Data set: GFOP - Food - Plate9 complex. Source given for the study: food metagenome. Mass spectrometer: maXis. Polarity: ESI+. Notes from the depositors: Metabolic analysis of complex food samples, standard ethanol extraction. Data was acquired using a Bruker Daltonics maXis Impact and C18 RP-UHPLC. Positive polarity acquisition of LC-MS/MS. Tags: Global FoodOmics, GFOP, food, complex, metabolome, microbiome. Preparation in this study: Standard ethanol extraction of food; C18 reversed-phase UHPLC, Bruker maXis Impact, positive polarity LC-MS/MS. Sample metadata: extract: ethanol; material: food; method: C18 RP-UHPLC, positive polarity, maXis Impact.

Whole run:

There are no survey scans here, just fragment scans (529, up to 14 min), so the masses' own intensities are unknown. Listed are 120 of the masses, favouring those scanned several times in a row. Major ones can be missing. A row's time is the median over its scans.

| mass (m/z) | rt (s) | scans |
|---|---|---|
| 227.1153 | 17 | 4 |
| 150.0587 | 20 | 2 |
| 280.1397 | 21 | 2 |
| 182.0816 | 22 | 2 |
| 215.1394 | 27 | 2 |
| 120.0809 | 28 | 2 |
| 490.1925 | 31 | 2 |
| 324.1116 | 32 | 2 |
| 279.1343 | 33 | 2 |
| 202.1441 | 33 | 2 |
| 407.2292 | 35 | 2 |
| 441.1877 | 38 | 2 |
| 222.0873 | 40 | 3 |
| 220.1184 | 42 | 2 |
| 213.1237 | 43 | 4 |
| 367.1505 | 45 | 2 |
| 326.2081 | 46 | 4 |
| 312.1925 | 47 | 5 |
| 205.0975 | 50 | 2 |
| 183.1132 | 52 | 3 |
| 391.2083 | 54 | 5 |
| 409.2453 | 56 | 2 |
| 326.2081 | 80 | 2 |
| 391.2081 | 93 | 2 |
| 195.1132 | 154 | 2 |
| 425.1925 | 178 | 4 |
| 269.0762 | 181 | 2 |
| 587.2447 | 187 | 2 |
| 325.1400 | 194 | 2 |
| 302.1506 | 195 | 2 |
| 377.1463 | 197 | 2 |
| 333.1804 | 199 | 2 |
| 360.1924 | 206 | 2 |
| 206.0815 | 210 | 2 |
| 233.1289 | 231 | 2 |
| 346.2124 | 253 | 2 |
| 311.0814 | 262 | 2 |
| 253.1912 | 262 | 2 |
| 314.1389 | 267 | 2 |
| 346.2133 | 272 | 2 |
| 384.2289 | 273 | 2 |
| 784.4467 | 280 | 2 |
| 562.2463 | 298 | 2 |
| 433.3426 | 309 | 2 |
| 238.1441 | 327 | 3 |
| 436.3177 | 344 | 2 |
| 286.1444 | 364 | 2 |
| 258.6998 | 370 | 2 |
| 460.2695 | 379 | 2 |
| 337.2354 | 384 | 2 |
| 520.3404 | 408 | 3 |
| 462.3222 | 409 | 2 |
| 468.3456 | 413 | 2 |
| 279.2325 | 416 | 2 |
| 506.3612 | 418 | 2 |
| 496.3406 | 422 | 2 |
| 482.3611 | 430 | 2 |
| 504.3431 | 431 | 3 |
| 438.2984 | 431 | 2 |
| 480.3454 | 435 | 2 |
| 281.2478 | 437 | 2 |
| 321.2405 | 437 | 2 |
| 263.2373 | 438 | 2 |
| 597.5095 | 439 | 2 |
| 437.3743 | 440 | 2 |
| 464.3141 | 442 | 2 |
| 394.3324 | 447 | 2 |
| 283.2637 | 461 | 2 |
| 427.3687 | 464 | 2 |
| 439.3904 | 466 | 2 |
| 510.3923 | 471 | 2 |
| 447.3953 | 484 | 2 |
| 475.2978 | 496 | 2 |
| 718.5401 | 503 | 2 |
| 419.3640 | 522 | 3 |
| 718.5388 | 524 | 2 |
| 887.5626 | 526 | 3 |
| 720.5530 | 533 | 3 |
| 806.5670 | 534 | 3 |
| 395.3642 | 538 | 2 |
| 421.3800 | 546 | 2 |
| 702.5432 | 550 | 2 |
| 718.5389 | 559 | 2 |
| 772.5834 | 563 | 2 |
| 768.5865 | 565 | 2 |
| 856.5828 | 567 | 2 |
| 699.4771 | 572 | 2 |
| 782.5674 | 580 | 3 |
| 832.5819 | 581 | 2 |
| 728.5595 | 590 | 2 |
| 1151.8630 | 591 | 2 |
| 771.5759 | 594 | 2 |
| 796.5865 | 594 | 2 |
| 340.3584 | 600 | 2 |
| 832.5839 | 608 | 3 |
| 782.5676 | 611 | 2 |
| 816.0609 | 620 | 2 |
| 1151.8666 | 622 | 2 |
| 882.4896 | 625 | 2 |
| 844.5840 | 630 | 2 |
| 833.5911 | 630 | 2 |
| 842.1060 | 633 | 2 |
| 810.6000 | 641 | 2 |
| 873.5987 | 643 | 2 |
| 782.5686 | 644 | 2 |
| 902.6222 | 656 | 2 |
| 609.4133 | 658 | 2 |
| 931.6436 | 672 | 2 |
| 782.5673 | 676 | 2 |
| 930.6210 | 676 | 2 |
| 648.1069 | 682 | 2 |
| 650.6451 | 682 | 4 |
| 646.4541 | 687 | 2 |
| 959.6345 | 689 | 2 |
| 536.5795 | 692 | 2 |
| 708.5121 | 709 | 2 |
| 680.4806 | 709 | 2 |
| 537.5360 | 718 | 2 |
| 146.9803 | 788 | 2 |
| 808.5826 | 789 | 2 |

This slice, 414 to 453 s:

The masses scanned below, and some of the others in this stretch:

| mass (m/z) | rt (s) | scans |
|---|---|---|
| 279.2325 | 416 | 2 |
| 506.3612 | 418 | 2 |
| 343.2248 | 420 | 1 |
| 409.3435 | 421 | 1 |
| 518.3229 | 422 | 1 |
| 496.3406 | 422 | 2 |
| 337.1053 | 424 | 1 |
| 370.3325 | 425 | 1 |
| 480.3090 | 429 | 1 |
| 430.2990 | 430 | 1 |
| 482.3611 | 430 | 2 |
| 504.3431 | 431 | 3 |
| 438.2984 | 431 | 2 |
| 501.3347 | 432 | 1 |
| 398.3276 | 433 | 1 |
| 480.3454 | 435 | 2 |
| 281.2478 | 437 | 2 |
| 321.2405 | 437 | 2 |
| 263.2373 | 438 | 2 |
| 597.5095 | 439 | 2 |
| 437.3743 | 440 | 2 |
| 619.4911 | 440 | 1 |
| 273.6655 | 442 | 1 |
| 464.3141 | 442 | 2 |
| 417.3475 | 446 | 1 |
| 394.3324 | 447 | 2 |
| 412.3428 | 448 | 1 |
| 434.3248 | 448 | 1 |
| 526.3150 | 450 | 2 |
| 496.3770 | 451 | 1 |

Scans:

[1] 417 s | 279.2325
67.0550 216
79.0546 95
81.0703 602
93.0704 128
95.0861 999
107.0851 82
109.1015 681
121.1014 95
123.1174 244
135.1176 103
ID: Probably FA 18:3, C18H30O2, as [M+H]+.
Peak assignments: 135.1176 C10H15+; 123.1174 C9H15+; 121.1014 C9H13+; 109.1015 C8H13+; 107.0851 C8H11+; 95.0861 C7H11+; 93.0704 C7H9+; 81.0703 C6H9+; 79.0546 C6H7+; 67.0550 C5H7+

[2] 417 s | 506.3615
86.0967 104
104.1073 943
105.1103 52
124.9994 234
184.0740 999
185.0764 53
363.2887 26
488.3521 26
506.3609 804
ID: Tentatively the lipid LPC O-18:2 (C26H52NO6P, [M+H]+).
Peak assignments: 506.3609 C26H53NO6P+ precursor; 184.0740 C5H15NO4P+; 124.9994 C2H6O4P+; 104.1073 C5H14NO+; 86.0967 C5H12N+

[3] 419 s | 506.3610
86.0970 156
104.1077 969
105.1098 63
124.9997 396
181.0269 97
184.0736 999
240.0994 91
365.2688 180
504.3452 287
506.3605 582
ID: [M+H]+ of LPC O-18:2, C26H52NO6P.
Peak assignments: 506.3605 C26H53NO6P+ precursor; 240.0994 C8H19NO5P+; 184.0736 C5H15NO4P+; 181.0269 C5H10O5P+; 124.9997 C2H6O4P+; 104.1077 C5H14NO+; 86.0970 C5H12N+

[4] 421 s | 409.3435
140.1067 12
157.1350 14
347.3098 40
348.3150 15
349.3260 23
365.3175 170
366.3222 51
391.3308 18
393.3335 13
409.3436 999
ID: Ion formula probably C24H45N2O3+.
Candidates for C24H45N2O3 [M]+, with the chance of each: CCCCCCCCCCCCCCCCCC1=NC=C[N+]1(CCO)CC(=O)O: 0.47; other: 0.53
Peak assignments: 409.3436 C24H45N2O3+ precursor; 391.3308 C24H43N2O2+ (loss of H2O); 365.3175 C22H41N2O2+ (loss of C2H4O); 140.1067 C8H14NO+

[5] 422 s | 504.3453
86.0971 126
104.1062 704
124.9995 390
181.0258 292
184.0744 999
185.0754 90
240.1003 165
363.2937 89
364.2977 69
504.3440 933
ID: Tentatively the lipid LPC O-18:3 (C26H50NO6P, [M+H]+).
Peak assignments: 504.3440 C26H51NO6P+ precursor; 364.2977 C19H43NO3P+; 240.1003 C8H19NO5P+; 184.0744 C5H15NO4P+; 181.0258 C5H10O5P+; 124.9995 C2H6O4P+; 104.1062 C5H14NO+; 86.0971 C5H12N+

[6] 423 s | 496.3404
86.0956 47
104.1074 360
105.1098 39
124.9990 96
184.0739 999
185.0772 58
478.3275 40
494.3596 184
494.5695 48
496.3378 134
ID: Fragments are those of a lysophosphatidylcholine. Mass fits LPC 16:0, C24H50NO7P, as [M+H]+. Branching and the place of the chain on the backbone are not determined.
Peak assignments: 496.3378 C24H51NO7P+ precursor; 184.0739 C5H15NO4P+; 124.9990 C2H6O4P+; 104.1074 C5H14NO+; 86.0956 C5H12N+

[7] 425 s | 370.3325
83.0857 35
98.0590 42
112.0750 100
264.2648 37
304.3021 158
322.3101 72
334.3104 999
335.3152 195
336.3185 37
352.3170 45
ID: Neutral losses: 2 H2O to 334.3104. Formula candidates: C22H44NO3+ 0.62. The first would be C22H43NO3 as [M+H]+. Assuming C22H44NO3+: fragments: 334.3104 C22H40NO+, 322.3101 C21H40NO+, 112.0750 C6H10NO+. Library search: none.

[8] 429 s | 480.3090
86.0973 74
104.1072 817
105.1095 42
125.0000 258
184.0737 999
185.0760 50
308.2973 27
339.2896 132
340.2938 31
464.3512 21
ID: The ion is C23H47NO7P+. Class: Glycerophospholipids.
Peak assignments: 339.2896 C21H39O3+; 184.0737 C5H15NO4P+; 125.0000 C2H6O4P+; 104.1072 C5H14NO+; 86.0973 C5H12N+

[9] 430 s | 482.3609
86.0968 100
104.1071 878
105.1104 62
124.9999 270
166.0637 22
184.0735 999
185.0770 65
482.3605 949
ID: [M+H]+ of LPC O-16:0, C24H52NO6P.
Peak assignments: 482.3605 C24H53NO6P+ precursor; 184.0735 C5H15NO4P+; 124.9999 C2H6O4P+; 104.1071 C5H14NO+; 86.0968 C5H12N+

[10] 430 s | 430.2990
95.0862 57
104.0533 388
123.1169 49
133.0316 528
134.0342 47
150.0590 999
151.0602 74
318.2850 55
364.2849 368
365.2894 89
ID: Ion C23H44NO4S+, likely [M+H]+ of C23H43NO4S; structure open. Class: Carboxylic acids and derivatives.
Peak assignments: 364.2849 C22H38NO3+; 150.0590 C5H12NO2S+; 133.0316 C5H9O2S+; 123.1169 C9H15+; 104.0533 C4H10NS+; 95.0862 C7H11+

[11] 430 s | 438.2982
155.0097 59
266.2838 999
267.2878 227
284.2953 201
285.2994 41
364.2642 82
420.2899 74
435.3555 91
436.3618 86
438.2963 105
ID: No confident formula. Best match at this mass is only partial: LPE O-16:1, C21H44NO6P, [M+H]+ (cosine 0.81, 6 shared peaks).

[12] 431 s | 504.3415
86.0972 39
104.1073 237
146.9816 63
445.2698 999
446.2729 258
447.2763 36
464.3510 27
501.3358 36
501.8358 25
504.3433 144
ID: Comes out with scan 9, and together they fit one molecule, C24H52NO6P, as [M+H]+ there and [M+Na]+ here. Tentatively the lipid LPC O-16:0 (C24H52NO6P, [M+Na]+).
Peak assignments: 445.2698 C21H43NaO6P+ (loss of C3H9N); 146.9816 C2H5NaO4P+; 104.1073 C5H14NO+

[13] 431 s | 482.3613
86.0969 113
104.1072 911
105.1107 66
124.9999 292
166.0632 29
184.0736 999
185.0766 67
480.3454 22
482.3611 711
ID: Lipid LPC O-16:0 (C24H52NO6P, [M+H]+), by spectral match. Branching and the place of the chain on the backbone are not determined. (ether lysophosphatidylcholine).
Peak assignments: 482.3611 C24H53NO6P+ precursor; 184.0736 C5H15NO4P+; 166.0632 C5H13NO3P+; 124.9999 C2H6O4P+; 104.1072 C5H14NO+; 86.0969 C5H12N+

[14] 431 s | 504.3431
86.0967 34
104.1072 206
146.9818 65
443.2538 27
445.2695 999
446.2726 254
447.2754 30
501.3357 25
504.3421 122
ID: Elutes with scan 9, and together they fit one molecule, C24H52NO6P, as [M+H]+ there and [M+Na]+ here. Tentatively the lipid LPC O-16:0 (C24H52NO6P, [M+Na]+).
Peak assignments: 445.2695 C21H43NaO6P+ (loss of C3H9N); 146.9818 C2H5NaO4P+; 104.1072 C5H14NO+

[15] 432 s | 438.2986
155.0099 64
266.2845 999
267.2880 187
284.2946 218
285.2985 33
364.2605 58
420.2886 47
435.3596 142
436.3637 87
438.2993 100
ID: Ion C21H45NO6P+, likely [M+H]+ of C21H44NO6P; structure open. Class: Glycerophospholipids.
Peak assignments: 438.2993 C21H45NO6P+ precursor; 420.2886 C21H43NO5P+ (loss of H2O); 364.2605 C18H39NO4P+ (loss of C3H6O2); 284.2946 C18H38NO+; 266.2845 C18H36N+; 155.0099 C3H8O5P+

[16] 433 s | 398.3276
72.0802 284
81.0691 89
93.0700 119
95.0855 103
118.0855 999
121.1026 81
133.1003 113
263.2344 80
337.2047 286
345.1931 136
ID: By mass alone: 95.0855 C7H11+, 93.0700 C7H9+. No confident formula. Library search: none.

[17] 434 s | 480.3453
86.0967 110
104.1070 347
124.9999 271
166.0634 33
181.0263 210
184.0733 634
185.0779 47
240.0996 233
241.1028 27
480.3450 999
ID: The ion is C24H51NO6P+. Class: Glycerophospholipids.
Peak assignments: 480.3450 C24H51NO6P+ precursor; 240.0996 C8H19NO5P+; 184.0733 C5H15NO4P+; 181.0263 C5H10O5P+; 166.0634 C5H13NO3P+; 124.9999 C2H6O4P+; 104.1070 C5H14NO+; 86.0967 C5H12N+

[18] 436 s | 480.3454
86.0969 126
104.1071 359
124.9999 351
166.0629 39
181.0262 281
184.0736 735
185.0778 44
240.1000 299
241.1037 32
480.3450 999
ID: The ion is C24H51NO6P+. Class: Glycerophospholipids.
Peak assignments: 480.3450 C24H51NO6P+ precursor; 240.1000 C8H19NO5P+; 184.0736 C5H15NO4P+; 181.0262 C5H10O5P+; 166.0629 C5H13NO3P+; 124.9999 C2H6O4P+; 104.1071 C5H14NO+; 86.0969 C5H12N+

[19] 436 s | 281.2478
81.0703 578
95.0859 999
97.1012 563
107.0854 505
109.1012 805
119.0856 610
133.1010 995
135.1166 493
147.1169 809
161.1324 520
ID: The ion is C18H33O2+. Class: Fatty Acyls.
Peak assignments: 147.1169 C11H15+; 135.1166 C10H15+; 133.1010 C10H13+; 119.0856 C9H11+; 109.1012 C8H13+; 107.0854 C8H11+; 97.1012 C7H13+; 95.0859 C7H11+; 81.0703 C6H9+

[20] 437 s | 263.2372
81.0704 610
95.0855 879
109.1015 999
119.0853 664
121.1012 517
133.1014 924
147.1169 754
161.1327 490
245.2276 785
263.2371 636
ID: The ion is C18H31O+. Class: Fatty Acyls.
Peak assignments: 263.2371 C18H31O+ precursor; 245.2276 C18H29+ (loss of H2O); 161.1327 C12H17+; 147.1169 C11H15+; 133.1014 C10H13+; 121.1012 C9H13+; 119.0853 C9H11+; 109.1015 C8H13+; 95.0855 C7H11+; 81.0704 C6H9+

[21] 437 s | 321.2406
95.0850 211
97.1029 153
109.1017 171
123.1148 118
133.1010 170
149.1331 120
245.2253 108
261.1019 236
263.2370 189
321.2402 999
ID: By mass alone: 133.1010 C10H13+, 109.1017 C8H13+, 95.0850 C7H11+. No confident formula. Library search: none.

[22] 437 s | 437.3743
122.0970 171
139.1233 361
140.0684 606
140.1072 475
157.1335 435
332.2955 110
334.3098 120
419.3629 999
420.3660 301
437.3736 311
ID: Ion formula probably C26H49N2O3+.
Peak assignments: 437.3736 C26H49N2O3+ precursor; 419.3629 C26H47N2O2+ (loss of H2O); 334.3098 C22H40NO+; 332.2955 C22H38NO+; 157.1335 C8H17N2O+; 140.1072 C8H14NO+; 139.1233 C8H15N2+; 122.0970 C8H12N+

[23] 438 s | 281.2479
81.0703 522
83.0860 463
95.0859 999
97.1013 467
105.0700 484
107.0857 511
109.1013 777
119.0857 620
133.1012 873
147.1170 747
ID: The ion is C18H33O2+. Class: Fatty Acyls.
Peak assignments: 147.1170 C11H15+; 133.1012 C10H13+; 119.0857 C9H11+; 109.1013 C8H13+; 107.0857 C8H11+; 105.0700 C8H9+; 97.1013 C7H13+; 95.0859 C7H11+; 83.0860 C6H11+; 81.0703 C6H9+

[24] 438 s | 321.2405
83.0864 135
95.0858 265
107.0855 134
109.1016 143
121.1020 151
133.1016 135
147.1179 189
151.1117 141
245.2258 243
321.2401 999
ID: Ion formula probably C18H34NaO3+. The call may need more than this one scan.
Peak assignments: 321.2401 C18H34NaO3+ precursor; 245.2258 C18H29+; 151.1117 C10H15O+; 147.1179 C11H15+; 133.1016 C10H13+; 121.1020 C9H13+; 109.1016 C8H13+; 107.0855 C8H11+; 95.0858 C7H11+; 83.0864 C6H11+

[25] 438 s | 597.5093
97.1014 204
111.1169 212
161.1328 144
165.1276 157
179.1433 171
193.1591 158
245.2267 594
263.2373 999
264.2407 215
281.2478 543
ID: The ion is C36H69O6+. Class: Fatty Acyls.
Peak assignments: 281.2478 C18H33O2+; 263.2373 C18H31O+; 245.2267 C18H29+; 193.1591 C13H21O+; 179.1433 C12H19O+; 165.1276 C11H17O+; 161.1328 C12H17+; 111.1169 C8H15+; 97.1014 C7H13+

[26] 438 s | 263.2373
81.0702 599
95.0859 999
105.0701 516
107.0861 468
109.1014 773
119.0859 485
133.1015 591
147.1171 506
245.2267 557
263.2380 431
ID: The ion is C18H31O+. Class: Fatty Acyls.
Peak assignments: 263.2380 C18H31O+ precursor; 245.2267 C18H29+ (loss of H2O); 147.1171 C11H15+; 133.1015 C10H13+; 119.0859 C9H11+; 109.1014 C8H13+; 107.0861 C8H11+; 105.0701 C8H9+; 95.0859 C7H11+; 81.0702 C6H9+

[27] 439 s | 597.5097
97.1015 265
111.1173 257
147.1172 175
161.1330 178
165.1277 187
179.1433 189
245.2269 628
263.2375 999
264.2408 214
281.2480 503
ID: The ion is C36H69O6+. Class: Fatty Acyls.
Peak assignments: 281.2480 C18H33O2+; 263.2375 C18H31O+; 245.2269 C18H29+; 179.1433 C12H19O+; 165.1277 C11H17O+; 161.1330 C12H17+; 147.1172 C11H15+; 111.1173 C8H15+; 97.1015 C7H13+

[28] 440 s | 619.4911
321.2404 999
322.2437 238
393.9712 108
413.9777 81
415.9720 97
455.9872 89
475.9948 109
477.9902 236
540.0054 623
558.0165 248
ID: The ion is C36H68NaO6+. Some main peaks are unassigned, so the spectrum may be mixed.

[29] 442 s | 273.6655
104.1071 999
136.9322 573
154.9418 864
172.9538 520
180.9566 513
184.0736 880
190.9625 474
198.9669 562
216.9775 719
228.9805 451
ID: Reads as inorganic or metal-containing ion.

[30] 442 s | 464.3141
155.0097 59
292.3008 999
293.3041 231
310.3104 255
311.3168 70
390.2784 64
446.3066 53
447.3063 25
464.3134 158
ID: Ion C23H47NO6P+, likely [M+H]+ of C23H46NO6P; structure open. Class: Glycerophospholipids.
Candidates for C23H46NO6P [M+H]+, with the chance of each: CCCCCC=CCC=CCCCCCCCCNCCOP(=O)(O)OCC(O)CO (in silico): 0.14; other: 0.86
Peak assignments: 464.3134 C23H47NO6P+ precursor; 390.2784 C20H41NO4P+ (loss of C3H6O2); 310.3104 C20H40NO+; 292.3008 C20H38N+; 155.0097 C3H8O5P+

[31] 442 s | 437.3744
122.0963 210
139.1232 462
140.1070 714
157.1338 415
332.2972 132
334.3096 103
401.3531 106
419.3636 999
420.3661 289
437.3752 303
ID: Ion formula probably C26H49N2O3+.
Peak assignments: 437.3752 C26H49N2O3+ precursor; 419.3636 C26H47N2O2+ (loss of H2O); 401.3531 C26H45N2O+ (loss of 2 H2O); 334.3096 C22H40NO+; 157.1338 C8H17N2O+; 140.1070 C8H14NO+; 139.1232 C8H15N2+; 122.0963 C8H12N+

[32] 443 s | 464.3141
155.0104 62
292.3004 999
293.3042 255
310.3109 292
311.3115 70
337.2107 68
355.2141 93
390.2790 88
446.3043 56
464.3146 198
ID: Ion C23H47NO6P+, likely [M+H]+ of C23H46NO6P; structure open. Class: Glycerophospholipids.
Candidates for C23H46NO6P [M+H]+, with the chance of each: CCCCCC=CCC=CCCCCCCCCNCCOP(=O)(O)OCC(O)CO (in silico): 0.14; other: 0.86
Peak assignments: 464.3146 C23H47NO6P+ precursor; 446.3043 C23H45NO5P+ (loss of H2O); 310.3109 C20H40NO+; 292.3004 C20H38N+; 155.0104 C3H8O5P+

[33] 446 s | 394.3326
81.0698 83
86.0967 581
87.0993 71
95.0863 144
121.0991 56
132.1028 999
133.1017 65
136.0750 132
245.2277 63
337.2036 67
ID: Tentatively the lipid FA 18:2 amide of leucine (C24H43NO3, [M+H]+).
Peak assignments: 136.0750 C8H10NO+; 133.1017 C10H13+; 132.1028 C6H14NO2+; 95.0863 C7H11+; 86.0967 C5H12N+; 81.0698 C6H9+

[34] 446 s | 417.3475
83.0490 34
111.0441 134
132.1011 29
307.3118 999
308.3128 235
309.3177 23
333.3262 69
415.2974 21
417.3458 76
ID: Formula candidates: C26H45N2O2+ 0.73. The first would be C26H44N2O2 as [M+H]+. Assuming C26H45N2O2+: fragment formulas: 333.3262 C22H41N2+, 307.3118 C20H39N2+, 111.0441 C6H7O2+. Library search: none.

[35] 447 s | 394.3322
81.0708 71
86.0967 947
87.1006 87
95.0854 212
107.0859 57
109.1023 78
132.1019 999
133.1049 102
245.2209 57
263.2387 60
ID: The ion is C24H44NO3+. Another ion of the same compound would help confirm this.
Peak assignments: 132.1019 C6H14NO2+; 107.0859 C8H11+; 95.0854 C7H11+; 86.0967 C5H12N+; 81.0708 C6H9+

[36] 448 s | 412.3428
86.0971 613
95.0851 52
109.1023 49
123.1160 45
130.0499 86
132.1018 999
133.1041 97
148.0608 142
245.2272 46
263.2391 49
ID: The ion is C24H46NO4+. Class: Carboxylic acids and derivatives.
Peak assignments: 148.0608 C5H10NO4+; 132.1018 C6H14NO2+; 130.0499 C5H8NO3+; 123.1160 C9H15+; 109.1023 C8H13+; 95.0851 C7H11+; 86.0971 C5H12N+

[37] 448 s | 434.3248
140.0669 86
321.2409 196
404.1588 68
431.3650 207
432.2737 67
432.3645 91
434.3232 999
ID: The ion is C24H45NNaO4+. Another ion of the same compound would help confirm this.

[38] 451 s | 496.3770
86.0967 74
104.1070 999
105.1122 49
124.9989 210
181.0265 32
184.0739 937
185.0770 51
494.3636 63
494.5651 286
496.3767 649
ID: Probably LPC O-17:0, C25H54NO6P, as [M+H]+.
Peak assignments: 496.3767 C25H55NO6P+ precursor; 184.0739 C5H15NO4P+; 104.1070 C5H14NO+; 86.0967 C5H12N+

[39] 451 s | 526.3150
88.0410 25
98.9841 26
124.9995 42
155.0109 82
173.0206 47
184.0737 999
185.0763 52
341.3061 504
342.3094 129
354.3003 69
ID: Tentatively the lipid LPS 18:0 (C24H48NO9P, [M+H]+).
Peak assignments: 354.3003 C21H40NO3+; 341.3061 C21H41O3+; 184.0737 C5H15NO4P+; 173.0206 C3H10O6P+; 155.0109 C3H8O5P+; 124.9995 C2H6O4P+

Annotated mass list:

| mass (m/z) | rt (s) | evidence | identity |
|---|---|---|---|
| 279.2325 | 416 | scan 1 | likely FA 18:3, C18H30O2 [M+H]+ |
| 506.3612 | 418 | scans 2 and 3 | LPC O-18:2, C26H52NO6P [M+H]+ |
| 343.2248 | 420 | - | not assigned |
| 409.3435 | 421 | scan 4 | tentatively C24H45N2O3+ |
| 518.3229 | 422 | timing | probably [M+Na]+ of the molecule that gives 496.3406 (LPC 16:0) |
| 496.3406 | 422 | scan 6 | LPC 16:0, C24H50NO7P [M+H]+ |
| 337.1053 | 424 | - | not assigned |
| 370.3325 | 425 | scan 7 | not assigned |
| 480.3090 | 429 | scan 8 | C23H47NO7P+ |
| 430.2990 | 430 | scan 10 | probably C23H43NO4S [M+H]+ |
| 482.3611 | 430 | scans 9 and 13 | LPC O-16:0, C24H52NO6P [M+H]+ |
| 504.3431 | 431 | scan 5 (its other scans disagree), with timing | tentatively LPC O-18:3, C26H50NO6P [M+H]+, though it may just be [M+Na]+ of the molecule that gives 482.3611 (LPC O-16:0) |
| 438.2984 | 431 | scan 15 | probably C21H44NO6P [M+H]+ |
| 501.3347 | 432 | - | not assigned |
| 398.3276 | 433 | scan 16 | not assigned |
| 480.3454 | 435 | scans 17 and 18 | C24H51NO6P+ |
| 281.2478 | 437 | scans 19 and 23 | C18H33O2+ |
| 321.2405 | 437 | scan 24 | tentatively C18H34NaO3+ |
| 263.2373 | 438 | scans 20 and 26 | C18H31O+ |
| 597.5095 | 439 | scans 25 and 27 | C36H69O6+ |
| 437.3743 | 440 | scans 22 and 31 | tentatively C26H49N2O3+ |
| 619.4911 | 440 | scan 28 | probably C36H68NaO6+ (the spectrum may be mixed) |
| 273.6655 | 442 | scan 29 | probably an inorganic or metal-containing ion |
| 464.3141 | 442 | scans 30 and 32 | probably C23H46NO6P [M+H]+ |
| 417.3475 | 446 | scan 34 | not assigned |
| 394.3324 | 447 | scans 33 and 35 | tentatively FA 18:2 amide of leucine, C24H43NO3 [M+H]+ |
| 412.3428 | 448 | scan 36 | C24H46NO4+ |
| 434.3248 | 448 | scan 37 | probably C24H45NNaO4+ |
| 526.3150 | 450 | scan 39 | tentatively LPS 18:0, C24H48NO9P [M+H]+ |
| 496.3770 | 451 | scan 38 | likely LPC O-17:0, C25H54NO6P [M+H]+ |

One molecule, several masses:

- At 422 s, 2 masses probably come from one molecule, LPC 16:0 (C24H50NO7P): 496.3406 [M+H]+ and 518.3229 [M+Na]+.